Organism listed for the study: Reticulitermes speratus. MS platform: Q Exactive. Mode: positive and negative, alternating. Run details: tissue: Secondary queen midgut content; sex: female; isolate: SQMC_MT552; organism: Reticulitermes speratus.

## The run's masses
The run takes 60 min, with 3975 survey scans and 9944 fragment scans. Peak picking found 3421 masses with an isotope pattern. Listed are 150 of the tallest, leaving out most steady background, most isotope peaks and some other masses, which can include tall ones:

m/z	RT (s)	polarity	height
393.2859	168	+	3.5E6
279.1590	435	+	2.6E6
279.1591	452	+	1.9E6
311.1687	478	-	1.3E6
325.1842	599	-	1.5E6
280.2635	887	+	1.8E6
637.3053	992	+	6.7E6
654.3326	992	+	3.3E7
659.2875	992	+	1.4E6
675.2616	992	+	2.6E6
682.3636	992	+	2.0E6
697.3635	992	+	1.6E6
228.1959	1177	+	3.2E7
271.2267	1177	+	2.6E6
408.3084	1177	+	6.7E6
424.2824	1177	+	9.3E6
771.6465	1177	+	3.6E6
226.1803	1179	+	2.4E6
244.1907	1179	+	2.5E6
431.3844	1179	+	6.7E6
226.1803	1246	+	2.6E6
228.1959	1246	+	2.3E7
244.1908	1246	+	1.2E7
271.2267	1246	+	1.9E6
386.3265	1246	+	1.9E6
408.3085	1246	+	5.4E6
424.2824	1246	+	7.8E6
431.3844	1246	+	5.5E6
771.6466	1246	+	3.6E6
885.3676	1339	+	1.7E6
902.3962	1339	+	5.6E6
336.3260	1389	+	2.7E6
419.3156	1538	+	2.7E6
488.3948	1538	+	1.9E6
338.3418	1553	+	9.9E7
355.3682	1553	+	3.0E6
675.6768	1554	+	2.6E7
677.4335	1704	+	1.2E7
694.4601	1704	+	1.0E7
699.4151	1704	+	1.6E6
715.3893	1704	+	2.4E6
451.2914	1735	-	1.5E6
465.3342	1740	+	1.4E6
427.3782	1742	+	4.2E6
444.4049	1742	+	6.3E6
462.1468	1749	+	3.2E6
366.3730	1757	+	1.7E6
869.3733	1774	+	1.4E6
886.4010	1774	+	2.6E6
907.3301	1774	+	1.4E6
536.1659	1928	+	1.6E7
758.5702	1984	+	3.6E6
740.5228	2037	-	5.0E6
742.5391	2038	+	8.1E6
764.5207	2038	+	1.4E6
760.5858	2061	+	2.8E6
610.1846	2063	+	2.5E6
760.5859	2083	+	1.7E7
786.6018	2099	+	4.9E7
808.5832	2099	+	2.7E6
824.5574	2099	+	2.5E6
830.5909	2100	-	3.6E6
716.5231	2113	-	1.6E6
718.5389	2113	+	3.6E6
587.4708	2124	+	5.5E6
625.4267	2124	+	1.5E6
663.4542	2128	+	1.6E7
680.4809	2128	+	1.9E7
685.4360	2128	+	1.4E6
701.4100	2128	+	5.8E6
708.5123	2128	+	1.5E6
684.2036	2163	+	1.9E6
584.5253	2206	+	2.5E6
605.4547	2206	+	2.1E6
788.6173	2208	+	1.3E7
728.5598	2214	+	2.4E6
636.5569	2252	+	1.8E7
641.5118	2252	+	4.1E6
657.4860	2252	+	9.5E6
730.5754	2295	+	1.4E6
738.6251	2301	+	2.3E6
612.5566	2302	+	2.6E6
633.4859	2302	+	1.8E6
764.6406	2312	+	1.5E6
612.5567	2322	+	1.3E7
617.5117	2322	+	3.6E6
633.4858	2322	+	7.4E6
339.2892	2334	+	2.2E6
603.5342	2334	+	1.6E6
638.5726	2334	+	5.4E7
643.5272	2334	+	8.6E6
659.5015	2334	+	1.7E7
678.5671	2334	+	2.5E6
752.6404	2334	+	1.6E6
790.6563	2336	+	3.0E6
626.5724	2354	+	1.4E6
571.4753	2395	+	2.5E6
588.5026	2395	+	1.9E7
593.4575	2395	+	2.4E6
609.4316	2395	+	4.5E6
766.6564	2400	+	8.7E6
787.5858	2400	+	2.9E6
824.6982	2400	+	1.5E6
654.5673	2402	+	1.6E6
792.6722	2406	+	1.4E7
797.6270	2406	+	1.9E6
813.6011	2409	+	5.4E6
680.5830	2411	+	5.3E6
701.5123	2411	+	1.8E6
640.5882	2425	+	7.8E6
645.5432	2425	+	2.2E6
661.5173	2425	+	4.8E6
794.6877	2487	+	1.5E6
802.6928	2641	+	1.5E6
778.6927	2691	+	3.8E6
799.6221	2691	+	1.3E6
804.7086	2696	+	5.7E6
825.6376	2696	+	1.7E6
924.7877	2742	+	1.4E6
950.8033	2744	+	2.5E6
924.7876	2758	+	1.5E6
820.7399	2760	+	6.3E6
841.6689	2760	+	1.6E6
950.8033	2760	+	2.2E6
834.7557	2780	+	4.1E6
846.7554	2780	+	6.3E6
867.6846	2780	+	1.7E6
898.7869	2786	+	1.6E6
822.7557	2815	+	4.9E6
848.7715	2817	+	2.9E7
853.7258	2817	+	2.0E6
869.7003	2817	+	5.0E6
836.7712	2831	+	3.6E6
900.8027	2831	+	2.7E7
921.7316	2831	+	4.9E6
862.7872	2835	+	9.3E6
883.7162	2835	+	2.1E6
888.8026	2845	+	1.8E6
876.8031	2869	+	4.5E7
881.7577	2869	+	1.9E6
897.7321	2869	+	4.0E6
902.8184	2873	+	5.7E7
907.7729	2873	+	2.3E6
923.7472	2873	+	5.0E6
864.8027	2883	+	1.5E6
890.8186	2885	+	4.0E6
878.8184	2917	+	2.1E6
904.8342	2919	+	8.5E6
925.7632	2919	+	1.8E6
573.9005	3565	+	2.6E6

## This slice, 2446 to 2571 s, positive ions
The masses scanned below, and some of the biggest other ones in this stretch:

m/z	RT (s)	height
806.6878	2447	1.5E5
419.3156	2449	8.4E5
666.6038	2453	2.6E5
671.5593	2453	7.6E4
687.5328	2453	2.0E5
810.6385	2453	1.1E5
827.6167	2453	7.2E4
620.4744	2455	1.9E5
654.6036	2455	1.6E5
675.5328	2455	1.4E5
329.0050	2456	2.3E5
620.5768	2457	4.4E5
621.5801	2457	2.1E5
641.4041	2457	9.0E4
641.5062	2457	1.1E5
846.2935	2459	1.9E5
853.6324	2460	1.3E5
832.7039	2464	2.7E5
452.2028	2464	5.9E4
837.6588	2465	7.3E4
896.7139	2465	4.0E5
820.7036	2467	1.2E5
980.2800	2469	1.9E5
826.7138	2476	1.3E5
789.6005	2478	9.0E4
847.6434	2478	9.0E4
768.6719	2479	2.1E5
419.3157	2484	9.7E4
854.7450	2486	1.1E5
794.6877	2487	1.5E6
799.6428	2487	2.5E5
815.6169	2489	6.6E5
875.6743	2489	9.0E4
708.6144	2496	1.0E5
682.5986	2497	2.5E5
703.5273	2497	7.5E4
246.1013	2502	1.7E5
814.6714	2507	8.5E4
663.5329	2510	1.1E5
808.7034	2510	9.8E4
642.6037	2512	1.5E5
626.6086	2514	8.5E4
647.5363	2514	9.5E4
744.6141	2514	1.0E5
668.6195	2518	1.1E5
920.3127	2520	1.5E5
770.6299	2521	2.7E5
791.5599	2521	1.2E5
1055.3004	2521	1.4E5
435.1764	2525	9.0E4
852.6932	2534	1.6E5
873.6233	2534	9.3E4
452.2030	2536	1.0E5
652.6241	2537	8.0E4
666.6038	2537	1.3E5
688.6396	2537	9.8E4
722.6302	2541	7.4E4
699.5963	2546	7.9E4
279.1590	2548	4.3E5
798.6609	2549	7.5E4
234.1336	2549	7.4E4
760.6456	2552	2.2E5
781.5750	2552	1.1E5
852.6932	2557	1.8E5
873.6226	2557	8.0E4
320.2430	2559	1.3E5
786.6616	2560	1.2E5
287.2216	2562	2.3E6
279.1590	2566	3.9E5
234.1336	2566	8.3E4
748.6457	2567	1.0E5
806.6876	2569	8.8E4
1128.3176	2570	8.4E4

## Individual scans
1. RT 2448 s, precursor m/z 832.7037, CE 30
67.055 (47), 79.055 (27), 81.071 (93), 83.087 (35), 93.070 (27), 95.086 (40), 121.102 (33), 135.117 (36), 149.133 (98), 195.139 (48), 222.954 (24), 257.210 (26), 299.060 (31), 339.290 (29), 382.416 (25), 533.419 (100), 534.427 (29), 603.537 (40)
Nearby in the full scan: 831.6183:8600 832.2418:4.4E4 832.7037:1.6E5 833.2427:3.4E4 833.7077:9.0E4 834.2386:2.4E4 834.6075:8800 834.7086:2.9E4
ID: No confident formula. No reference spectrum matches.

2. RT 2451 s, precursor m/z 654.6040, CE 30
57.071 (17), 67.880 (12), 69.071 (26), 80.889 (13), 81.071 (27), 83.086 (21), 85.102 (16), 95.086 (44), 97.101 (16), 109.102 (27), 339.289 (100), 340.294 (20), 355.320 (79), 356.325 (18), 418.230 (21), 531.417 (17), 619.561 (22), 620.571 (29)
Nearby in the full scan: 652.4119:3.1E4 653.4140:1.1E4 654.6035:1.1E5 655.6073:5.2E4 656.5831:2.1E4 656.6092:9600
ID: Composition C40H80NO5+; not identified further.

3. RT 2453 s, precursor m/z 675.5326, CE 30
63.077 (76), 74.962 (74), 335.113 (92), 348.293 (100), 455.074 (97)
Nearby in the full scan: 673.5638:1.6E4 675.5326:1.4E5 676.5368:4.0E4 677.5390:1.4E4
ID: Composition C40H76KO5+; not identified further. This ion alone may not settle the call. Some main peaks are unassigned, so the spectrum may be mixed.

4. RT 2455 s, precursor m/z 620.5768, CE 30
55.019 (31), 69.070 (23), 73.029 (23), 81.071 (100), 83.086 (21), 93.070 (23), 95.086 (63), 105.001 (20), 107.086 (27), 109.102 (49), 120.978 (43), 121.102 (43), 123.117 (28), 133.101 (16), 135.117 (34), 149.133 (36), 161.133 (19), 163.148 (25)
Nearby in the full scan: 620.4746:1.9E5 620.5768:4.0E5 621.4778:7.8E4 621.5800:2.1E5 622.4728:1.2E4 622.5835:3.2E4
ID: Ion formula probably C43H74NO+. Estimated probability 0.76.
Fragment ions:
m/z 55.019 C3H3O+
m/z 69.070 C5H9+
m/z 81.071 C6H9+
m/z 83.086 C6H11+
m/z 93.070 C7H9+
m/z 95.086 C7H11+
m/z 107.086 C8H11+
m/z 109.102 C8H13+
m/z 121.102 C9H13+
m/z 123.117 C9H15+
m/z 133.101 C10H13+
m/z 135.117 C10H15+
m/z 149.133 C11H17+
m/z 161.133 C12H17+
m/z 163.148 C12H19+

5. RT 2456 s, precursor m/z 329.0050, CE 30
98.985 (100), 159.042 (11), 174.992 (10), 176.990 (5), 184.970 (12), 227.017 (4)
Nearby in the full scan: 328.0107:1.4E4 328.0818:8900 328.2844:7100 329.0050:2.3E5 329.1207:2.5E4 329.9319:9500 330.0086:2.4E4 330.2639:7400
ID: Ranked ion formulas (unconfirmed): C9H10N2NaO8S+, score 0.09. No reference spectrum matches.

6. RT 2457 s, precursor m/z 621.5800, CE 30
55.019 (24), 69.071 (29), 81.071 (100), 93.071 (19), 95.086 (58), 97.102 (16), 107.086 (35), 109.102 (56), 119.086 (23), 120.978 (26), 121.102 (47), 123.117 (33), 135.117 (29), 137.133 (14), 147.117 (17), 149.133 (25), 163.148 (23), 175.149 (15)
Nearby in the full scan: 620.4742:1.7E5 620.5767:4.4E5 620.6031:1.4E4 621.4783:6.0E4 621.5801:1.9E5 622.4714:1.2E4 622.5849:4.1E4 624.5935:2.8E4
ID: Ion formula probably C43H74NO+. The selected precursor is its M+1 isotope peak. Estimated probability 0.75.

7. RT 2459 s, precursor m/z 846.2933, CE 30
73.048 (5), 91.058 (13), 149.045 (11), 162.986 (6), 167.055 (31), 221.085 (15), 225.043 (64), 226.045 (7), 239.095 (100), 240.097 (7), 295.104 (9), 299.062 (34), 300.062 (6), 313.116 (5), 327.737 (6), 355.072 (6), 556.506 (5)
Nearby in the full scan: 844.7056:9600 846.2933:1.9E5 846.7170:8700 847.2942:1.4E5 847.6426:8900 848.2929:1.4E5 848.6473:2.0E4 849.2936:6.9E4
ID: Reads as siloxane background ion. Estimated probability 0.95.

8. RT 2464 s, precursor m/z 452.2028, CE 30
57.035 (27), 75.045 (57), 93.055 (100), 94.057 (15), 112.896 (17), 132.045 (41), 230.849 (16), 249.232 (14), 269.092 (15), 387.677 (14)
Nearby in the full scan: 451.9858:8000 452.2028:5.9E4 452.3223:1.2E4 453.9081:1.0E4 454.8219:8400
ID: Ion C21H30N3O8+, likely [M+NH4]+ of C21H26N2O8; structure open. Estimated probability 0.88. Likely class: Benzene and substituted derivatives. A better scan would help confirm this.
Structure candidates for C21H26N2O8 [M+NH4]+, most likely first:
O=C(Nc1ccc(Cc2ccc(NC(=O)OCC(O)CO)cc2)cc1)OCC(O)CO (in silico), p=17%
O=C(Nc1ccc(Cc2ccc(NC(=O)OC(CO)CO)cc2)cc1)OC(CO)CO, p=5%
none of these, p=78%
Fragment ions:
m/z 57.035 C3H5O+
m/z 75.045 C3H7O2+
m/z 93.055 C3H9O3+
m/z 132.045 C8H6NO+

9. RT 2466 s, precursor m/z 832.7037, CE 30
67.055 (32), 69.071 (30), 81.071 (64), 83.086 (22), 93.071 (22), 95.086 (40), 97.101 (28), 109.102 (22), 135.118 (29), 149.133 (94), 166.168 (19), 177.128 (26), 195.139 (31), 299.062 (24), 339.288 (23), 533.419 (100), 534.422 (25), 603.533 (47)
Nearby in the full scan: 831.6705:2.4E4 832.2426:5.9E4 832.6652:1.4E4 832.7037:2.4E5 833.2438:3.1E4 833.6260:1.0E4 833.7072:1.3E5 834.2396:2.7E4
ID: No confident formula. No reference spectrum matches.

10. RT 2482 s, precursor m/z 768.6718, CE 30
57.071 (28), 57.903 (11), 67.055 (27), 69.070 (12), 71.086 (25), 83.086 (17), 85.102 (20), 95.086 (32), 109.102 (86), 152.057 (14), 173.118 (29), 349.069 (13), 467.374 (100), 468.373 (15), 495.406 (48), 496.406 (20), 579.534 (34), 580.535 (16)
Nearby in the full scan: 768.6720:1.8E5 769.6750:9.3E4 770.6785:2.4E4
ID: Ion formula probably C46H90NO7+.
Fragment ions:
m/z 57.071 C4H9+
m/z 67.055 C5H7+
m/z 69.070 C5H9+
m/z 71.086 C5H11+
m/z 83.086 C6H11+
m/z 85.102 C6H13+
m/z 95.086 C7H11+
m/z 109.102 C8H13+
m/z 173.118 C9H17O3+
m/z 467.374 C28H51O5+
m/z 495.406 C30H55O5+

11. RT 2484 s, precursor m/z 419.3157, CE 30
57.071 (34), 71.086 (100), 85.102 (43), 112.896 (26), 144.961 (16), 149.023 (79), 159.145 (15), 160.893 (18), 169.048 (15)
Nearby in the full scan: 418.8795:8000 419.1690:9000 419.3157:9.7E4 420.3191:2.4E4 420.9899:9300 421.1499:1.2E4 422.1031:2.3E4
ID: Ion C26H43O4+, likely [M+H]+ of C26H42O4; structure open. Estimated probability 0.95. Likely class: Benzene and substituted derivatives.
Fragment ions:
m/z 57.071 C4H9+
m/z 71.086 C5H11+
m/z 85.102 C6H13+
m/z 149.023 C8H5O3+

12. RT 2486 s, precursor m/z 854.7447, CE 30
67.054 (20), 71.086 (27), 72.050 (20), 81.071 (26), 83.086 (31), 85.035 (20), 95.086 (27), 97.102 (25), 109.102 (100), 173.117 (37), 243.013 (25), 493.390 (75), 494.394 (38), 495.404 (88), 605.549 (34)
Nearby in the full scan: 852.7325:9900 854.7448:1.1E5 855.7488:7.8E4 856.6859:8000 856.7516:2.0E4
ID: No confident formula. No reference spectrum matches.

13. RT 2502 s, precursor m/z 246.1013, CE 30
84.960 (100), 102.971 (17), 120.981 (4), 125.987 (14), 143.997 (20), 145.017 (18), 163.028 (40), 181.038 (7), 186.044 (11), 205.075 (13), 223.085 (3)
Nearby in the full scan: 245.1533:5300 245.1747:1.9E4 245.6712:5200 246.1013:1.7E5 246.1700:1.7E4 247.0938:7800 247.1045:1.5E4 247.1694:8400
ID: Reads as calcium adduct ion (CaC9H20NO4+). Estimated probability 0.85.

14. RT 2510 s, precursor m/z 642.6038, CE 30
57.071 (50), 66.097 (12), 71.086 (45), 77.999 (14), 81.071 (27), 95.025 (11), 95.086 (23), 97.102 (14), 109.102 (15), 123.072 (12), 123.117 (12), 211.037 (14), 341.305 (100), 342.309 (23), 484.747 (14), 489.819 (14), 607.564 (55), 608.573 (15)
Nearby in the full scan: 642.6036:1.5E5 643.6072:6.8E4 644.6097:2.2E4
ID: DG 18:0_18:0, C39H76O5, [M+NH4]+; diacylglycerol by its class-specific fragments.
Fragment ions:
m/z 57.071 C4H9+
m/z 71.086 C5H11+
m/z 77.999 C4NO+
m/z 81.071 C6H9+
m/z 95.086 C7H11+
m/z 97.102 C7H13+
m/z 109.102 C8H13+
m/z 123.117 C9H15+
m/z 341.305 C21H41O3+

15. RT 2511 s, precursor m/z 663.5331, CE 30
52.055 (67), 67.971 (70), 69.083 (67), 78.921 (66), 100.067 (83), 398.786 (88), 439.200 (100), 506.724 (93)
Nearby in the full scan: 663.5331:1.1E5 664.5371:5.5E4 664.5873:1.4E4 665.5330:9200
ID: Appears at about the same time as scan 14, and the two masses fit one molecule, C39H76O5, as [M+NH4]+ there and [M+K]+ here. So this ion is probably C39H76KO5+.

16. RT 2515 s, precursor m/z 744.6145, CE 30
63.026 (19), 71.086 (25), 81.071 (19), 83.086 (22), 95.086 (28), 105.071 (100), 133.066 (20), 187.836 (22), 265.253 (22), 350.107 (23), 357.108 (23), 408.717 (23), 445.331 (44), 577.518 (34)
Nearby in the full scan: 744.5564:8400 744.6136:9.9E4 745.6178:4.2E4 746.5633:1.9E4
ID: Ion formula probably C46H82NO6+.
Fragment ions:
m/z 71.086 C5H11+
m/z 81.071 C6H9+
m/z 83.086 C6H11+
m/z 95.086 C7H11+
m/z 105.071 C8H9+
m/z 133.066 C9H9O+
m/z 265.253 C18H33O+
m/z 445.331 C28H45O4+

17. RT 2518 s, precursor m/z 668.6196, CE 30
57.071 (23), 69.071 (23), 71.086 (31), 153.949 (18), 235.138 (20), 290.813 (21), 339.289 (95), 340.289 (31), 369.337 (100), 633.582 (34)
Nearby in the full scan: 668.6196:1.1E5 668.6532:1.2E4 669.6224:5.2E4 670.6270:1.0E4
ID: diacylglycerol; DG 18:1_20:0; C41H78O5; [M+NH4]+.
Fragment ions:
m/z 57.071 C4H9+
m/z 69.071 C5H9+
m/z 71.086 C5H11+
m/z 369.337 C23H45O3+
m/z 633.582 C41H77O4+

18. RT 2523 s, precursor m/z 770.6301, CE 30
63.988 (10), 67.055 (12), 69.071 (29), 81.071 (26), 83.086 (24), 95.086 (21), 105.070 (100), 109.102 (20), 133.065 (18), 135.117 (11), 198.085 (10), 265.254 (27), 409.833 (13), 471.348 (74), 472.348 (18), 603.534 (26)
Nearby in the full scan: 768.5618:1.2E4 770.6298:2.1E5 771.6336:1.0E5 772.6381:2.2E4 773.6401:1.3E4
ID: Ion formula probably C48H84NO6+.
Fragment ions:
m/z 67.055 C5H7+
m/z 69.071 C5H9+
m/z 81.071 C6H9+
m/z 83.086 C6H11+
m/z 95.086 C7H11+
m/z 105.070 C8H9+
m/z 109.102 C8H13+
m/z 133.065 C9H9O+
m/z 135.117 C10H15+
m/z 265.254 C18H33O+
m/z 471.348 C30H47O4+

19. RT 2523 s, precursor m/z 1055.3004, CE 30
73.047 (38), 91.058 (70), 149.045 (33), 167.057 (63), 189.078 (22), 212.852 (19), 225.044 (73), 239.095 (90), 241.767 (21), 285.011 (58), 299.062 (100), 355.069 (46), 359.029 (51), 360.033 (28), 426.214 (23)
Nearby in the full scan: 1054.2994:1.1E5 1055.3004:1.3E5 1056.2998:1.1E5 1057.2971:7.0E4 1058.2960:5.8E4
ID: Reads as siloxane background ion. Estimated probability 0.95.

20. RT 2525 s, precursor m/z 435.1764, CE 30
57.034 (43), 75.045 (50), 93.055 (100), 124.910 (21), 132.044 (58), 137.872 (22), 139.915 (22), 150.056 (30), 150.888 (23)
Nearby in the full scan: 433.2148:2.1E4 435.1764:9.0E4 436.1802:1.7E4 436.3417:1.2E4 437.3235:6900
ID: Ion formula probably C21H27N2O8+. Estimated probability 0.63.
Structure candidates for C21H26N2O8 [M+H]+, most likely first:
O=C(Nc1ccc(Cc2ccc(NC(=O)OCC(O)CO)cc2)cc1)OCC(O)CO (in silico), p=18%
none of these, p=82%
Fragment ions:
m/z 57.034 C3H5O+
m/z 75.045 C3H7O2+
m/z 93.055 C3H9O3+
m/z 132.044 C8H6NO+
m/z 150.056 C8H8NO2+

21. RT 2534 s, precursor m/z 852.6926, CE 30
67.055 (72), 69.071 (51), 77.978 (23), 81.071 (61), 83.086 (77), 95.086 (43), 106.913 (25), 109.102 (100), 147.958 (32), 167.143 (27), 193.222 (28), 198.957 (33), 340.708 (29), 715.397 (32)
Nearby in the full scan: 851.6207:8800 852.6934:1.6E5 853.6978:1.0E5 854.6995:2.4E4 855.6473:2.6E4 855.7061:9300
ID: No confident formula. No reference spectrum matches.

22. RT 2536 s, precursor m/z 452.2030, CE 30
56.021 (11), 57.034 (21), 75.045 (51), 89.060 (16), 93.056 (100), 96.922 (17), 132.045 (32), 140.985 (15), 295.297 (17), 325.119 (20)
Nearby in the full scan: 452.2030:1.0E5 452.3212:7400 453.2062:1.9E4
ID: Ion C21H30N3O8+, likely [M+NH4]+ of C21H26N2O8; structure open. Estimated probability 0.86.
Structure candidates for C21H26N2O8 [M+NH4]+, most likely first:
O=C(Nc1ccc(Cc2ccc(NC(=O)OCC(O)CO)cc2)cc1)OCC(O)CO (in silico), p=21%
O=C(Nc1ccc(Cc2ccc(NC(=O)OC(CO)CO)cc2)cc1)OC(CO)CO, p=6%
none of these, p=73%
Fragment ions:
m/z 57.034 C3H5O+
m/z 75.045 C3H7O2+
m/z 89.060 C4H9O2+
m/z 93.056 C3H9O3+
m/z 132.045 C8H6NO+
m/z 325.119 C18H17N2O4+

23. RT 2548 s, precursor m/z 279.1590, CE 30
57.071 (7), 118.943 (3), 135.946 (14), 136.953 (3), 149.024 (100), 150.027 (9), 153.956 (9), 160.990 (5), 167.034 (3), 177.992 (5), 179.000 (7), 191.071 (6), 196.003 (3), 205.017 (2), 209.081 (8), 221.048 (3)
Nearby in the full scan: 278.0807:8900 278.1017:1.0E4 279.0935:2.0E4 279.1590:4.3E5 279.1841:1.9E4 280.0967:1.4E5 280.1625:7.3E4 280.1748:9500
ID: Ion C16H23O4+, likely [M+H]+ of C16H22O4; structure open. Estimated probability 1.00. Likely class: Benzene and substituted derivatives.
Fragment ions:
m/z 57.071 C4H9+
m/z 149.024 C8H5O3+
m/z 191.071 C11H11O3+
m/z 209.081 C11H13O4+

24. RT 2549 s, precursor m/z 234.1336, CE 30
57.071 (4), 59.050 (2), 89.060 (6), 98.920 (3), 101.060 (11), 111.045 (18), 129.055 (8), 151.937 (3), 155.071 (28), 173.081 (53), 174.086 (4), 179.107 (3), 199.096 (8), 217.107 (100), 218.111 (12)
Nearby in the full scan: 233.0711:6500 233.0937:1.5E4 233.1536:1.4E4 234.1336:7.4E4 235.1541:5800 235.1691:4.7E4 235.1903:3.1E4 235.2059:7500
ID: Composition C10H20NO5+; not identified further. Estimated probability 1.00.
Fragment ions:
m/z 89.060 C4H9O2+
m/z 101.060 C5H9O2+
m/z 111.045 C6H7O2+
m/z 129.055 C6H9O3+
m/z 155.071 C8H11O3+
m/z 173.081 C8H13O4+
m/z 199.096 C10H15O4+
m/z 217.107 C10H17O5+

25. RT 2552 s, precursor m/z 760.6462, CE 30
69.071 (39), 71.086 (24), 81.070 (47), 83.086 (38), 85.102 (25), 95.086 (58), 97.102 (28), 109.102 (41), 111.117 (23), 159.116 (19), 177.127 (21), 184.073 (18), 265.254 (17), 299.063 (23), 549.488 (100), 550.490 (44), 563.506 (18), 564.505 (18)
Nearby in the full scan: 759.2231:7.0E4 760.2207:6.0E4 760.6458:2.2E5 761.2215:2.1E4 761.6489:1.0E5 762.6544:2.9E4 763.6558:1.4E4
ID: No confident formula. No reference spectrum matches.

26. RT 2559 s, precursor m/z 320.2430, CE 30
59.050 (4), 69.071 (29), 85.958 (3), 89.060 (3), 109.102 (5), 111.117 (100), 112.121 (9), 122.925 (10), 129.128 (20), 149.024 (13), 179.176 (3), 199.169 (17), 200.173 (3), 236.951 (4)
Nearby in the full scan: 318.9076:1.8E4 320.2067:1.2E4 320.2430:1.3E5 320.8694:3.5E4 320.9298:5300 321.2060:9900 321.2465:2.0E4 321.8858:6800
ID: Ion C16H34NO5+, likely [M+NH4]+ of C16H30O5; structure open. Estimated probability 0.95.
Fragment ions:
m/z 59.050 C3H7O+
m/z 69.071 C5H9+
m/z 109.102 C8H13+
m/z 111.117 C8H15+
m/z 129.128 C8H17O+
m/z 199.169 C12H23O2+

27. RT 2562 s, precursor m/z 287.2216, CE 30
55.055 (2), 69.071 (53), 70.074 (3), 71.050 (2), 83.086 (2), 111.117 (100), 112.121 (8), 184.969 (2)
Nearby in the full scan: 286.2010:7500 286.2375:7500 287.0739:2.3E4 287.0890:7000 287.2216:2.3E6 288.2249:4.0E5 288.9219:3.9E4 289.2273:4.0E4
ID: [M+H]+, C16H30O4, CC(C)C(=O)OCC(C)(C)C(OC(=O)C(C)C)C(C)C, 2,2,4-Trimethyl-1,3-pentadienol diisobutyrate [level 2].
Fragment ions:
m/z 55.055 C4H7+
m/z 69.071 C5H9+
m/z 71.050 C4H7O+
m/z 111.117 C8H15+

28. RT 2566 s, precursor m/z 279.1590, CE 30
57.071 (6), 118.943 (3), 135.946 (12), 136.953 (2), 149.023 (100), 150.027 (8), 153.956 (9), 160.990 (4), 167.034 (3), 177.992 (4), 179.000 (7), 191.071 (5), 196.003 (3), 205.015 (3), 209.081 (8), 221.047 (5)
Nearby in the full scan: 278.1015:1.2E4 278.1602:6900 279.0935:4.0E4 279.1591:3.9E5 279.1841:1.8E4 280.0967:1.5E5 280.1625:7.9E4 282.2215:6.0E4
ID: Ion C16H23O4+, likely [M+H]+ of C16H22O4; structure open. Estimated probability 1.00.
Fragment ions:
m/z 57.071 C4H9+
m/z 149.023 C8H5O3+
m/z 191.071 C11H11O3+
m/z 209.081 C11H13O4+

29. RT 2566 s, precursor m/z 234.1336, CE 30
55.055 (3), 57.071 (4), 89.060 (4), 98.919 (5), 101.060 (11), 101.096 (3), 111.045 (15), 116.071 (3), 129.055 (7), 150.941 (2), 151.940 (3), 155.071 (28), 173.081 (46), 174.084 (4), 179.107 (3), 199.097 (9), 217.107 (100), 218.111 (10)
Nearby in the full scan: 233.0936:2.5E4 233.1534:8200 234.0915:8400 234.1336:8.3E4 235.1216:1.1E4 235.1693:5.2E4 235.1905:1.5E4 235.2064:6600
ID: Composition C10H20NO5+; not identified further. Estimated probability 1.00.
Fragment ions:
m/z 57.071 C4H9+
m/z 89.060 C4H9O2+
m/z 101.060 C5H9O2+
m/z 111.045 C6H7O2+
m/z 129.055 C6H9O3+
m/z 155.071 C8H11O3+
m/z 173.081 C8H13O4+
m/z 199.097 C10H15O4+
m/z 217.107 C10H17O5+

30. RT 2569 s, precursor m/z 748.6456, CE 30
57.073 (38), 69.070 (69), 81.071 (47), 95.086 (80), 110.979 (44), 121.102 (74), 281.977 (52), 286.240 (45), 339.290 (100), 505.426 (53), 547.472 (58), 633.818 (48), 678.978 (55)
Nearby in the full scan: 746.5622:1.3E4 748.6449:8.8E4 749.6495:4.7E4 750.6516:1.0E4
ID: Ion formula probably C46H86NO6+.
Fragment ions:
m/z 69.070 C5H9+
m/z 81.071 C6H9+
m/z 95.086 C7H11+
m/z 121.102 C9H13+
m/z 339.290 C21H39O3+
m/z 505.426 C32H57O4+
m/z 547.472 C35H63O4+

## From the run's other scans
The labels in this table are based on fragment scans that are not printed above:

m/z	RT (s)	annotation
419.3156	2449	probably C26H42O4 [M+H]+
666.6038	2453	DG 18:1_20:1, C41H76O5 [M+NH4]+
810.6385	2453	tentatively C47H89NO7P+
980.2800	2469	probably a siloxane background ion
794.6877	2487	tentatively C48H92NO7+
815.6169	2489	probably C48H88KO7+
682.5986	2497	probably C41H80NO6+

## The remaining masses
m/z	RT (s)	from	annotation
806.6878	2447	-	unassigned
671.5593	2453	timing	probably [M+Na]+ of the molecule that gives 666.6038 (DG 18:1_20:1)
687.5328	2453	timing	probably [M+K]+ of the molecule that gives 666.6038 (DG 18:1_20:1)
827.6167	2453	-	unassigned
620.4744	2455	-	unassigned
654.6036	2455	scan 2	probably C40H80NO5+
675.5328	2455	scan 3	probably C40H76KO5+ (the spectrum may be mixed)
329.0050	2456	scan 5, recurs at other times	unassigned (perhaps background, or a peak's tail)
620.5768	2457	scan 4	tentatively C43H74NO+
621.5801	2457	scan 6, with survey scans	probably an isotope peak of 620.5768
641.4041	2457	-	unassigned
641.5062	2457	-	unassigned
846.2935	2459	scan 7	probably a siloxane background ion
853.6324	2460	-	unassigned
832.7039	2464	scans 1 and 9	unassigned
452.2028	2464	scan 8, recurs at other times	probably C21H26N2O8 [M+NH4]+ (perhaps background, or a peak's tail)
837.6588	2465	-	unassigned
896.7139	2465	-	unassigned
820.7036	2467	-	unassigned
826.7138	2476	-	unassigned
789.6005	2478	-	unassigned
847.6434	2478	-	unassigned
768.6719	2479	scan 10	tentatively C46H90NO7+
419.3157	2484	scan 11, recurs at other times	probably C26H42O4 [M+H]+ (perhaps background, or a peak's tail)
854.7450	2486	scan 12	unassigned
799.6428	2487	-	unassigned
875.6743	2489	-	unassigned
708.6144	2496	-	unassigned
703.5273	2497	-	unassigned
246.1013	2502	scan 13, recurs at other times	probably a calcium adduct ion (perhaps background, or a peak's tail)
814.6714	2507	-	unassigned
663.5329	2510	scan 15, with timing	probably [M+K]+ of the molecule that gives 642.6037 (DG 18:0_18:0)
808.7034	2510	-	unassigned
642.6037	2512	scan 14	DG 18:0_18:0, C39H76O5 [M+NH4]+
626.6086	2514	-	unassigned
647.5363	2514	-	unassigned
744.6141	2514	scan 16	tentatively C46H82NO6+
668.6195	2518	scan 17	DG 18:1_20:0, C41H78O5 [M+NH4]+
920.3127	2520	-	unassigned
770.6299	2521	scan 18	tentatively C48H84NO6+
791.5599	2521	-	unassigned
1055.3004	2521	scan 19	probably a siloxane background ion
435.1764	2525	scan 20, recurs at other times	tentatively C21H27N2O8+ (perhaps background, or a peak's tail)
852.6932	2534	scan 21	unassigned
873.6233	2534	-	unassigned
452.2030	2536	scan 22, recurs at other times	probably C21H26N2O8 [M+NH4]+ (perhaps background, or a peak's tail)
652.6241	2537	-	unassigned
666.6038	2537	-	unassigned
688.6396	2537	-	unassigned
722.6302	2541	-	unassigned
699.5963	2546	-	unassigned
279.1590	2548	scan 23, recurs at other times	probably C16H22O4 [M+H]+ (perhaps background, or a peak's tail)
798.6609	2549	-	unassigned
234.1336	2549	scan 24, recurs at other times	C10H20NO5+ (perhaps background, or a peak's tail)
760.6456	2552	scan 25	unassigned
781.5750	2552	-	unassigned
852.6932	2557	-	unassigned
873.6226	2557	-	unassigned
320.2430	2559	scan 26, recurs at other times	probably C16H30O5 [M+NH4]+ (perhaps background, or a peak's tail)
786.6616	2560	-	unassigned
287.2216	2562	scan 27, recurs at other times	putatively 2,2,4-Trimethyl-1,3-pentadienol diisobutyrate, C16H30O4 [M+H]+, usually a lab contaminant (perhaps background, or a peak's tail)
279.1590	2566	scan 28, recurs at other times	probably C16H22O4 [M+H]+ (perhaps background, or a peak's tail)
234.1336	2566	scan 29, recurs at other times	C10H20NO5+ (perhaps background, or a peak's tail)
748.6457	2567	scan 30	tentatively C46H86NO6+
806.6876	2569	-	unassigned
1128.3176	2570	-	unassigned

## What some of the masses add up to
- At 2453 s, 3 masses probably come from one molecule, DG 18:1_20:1 (C41H76O5): 666.6038 [M+NH4]+, 671.5593 [M+Na]+ and 687.5328 [M+K]+.
- At 2512 s, 2 masses probably come from one molecule, DG 18:0_18:0 (C39H76O5): 642.6037 [M+NH4]+ and 663.5329 [M+K]+.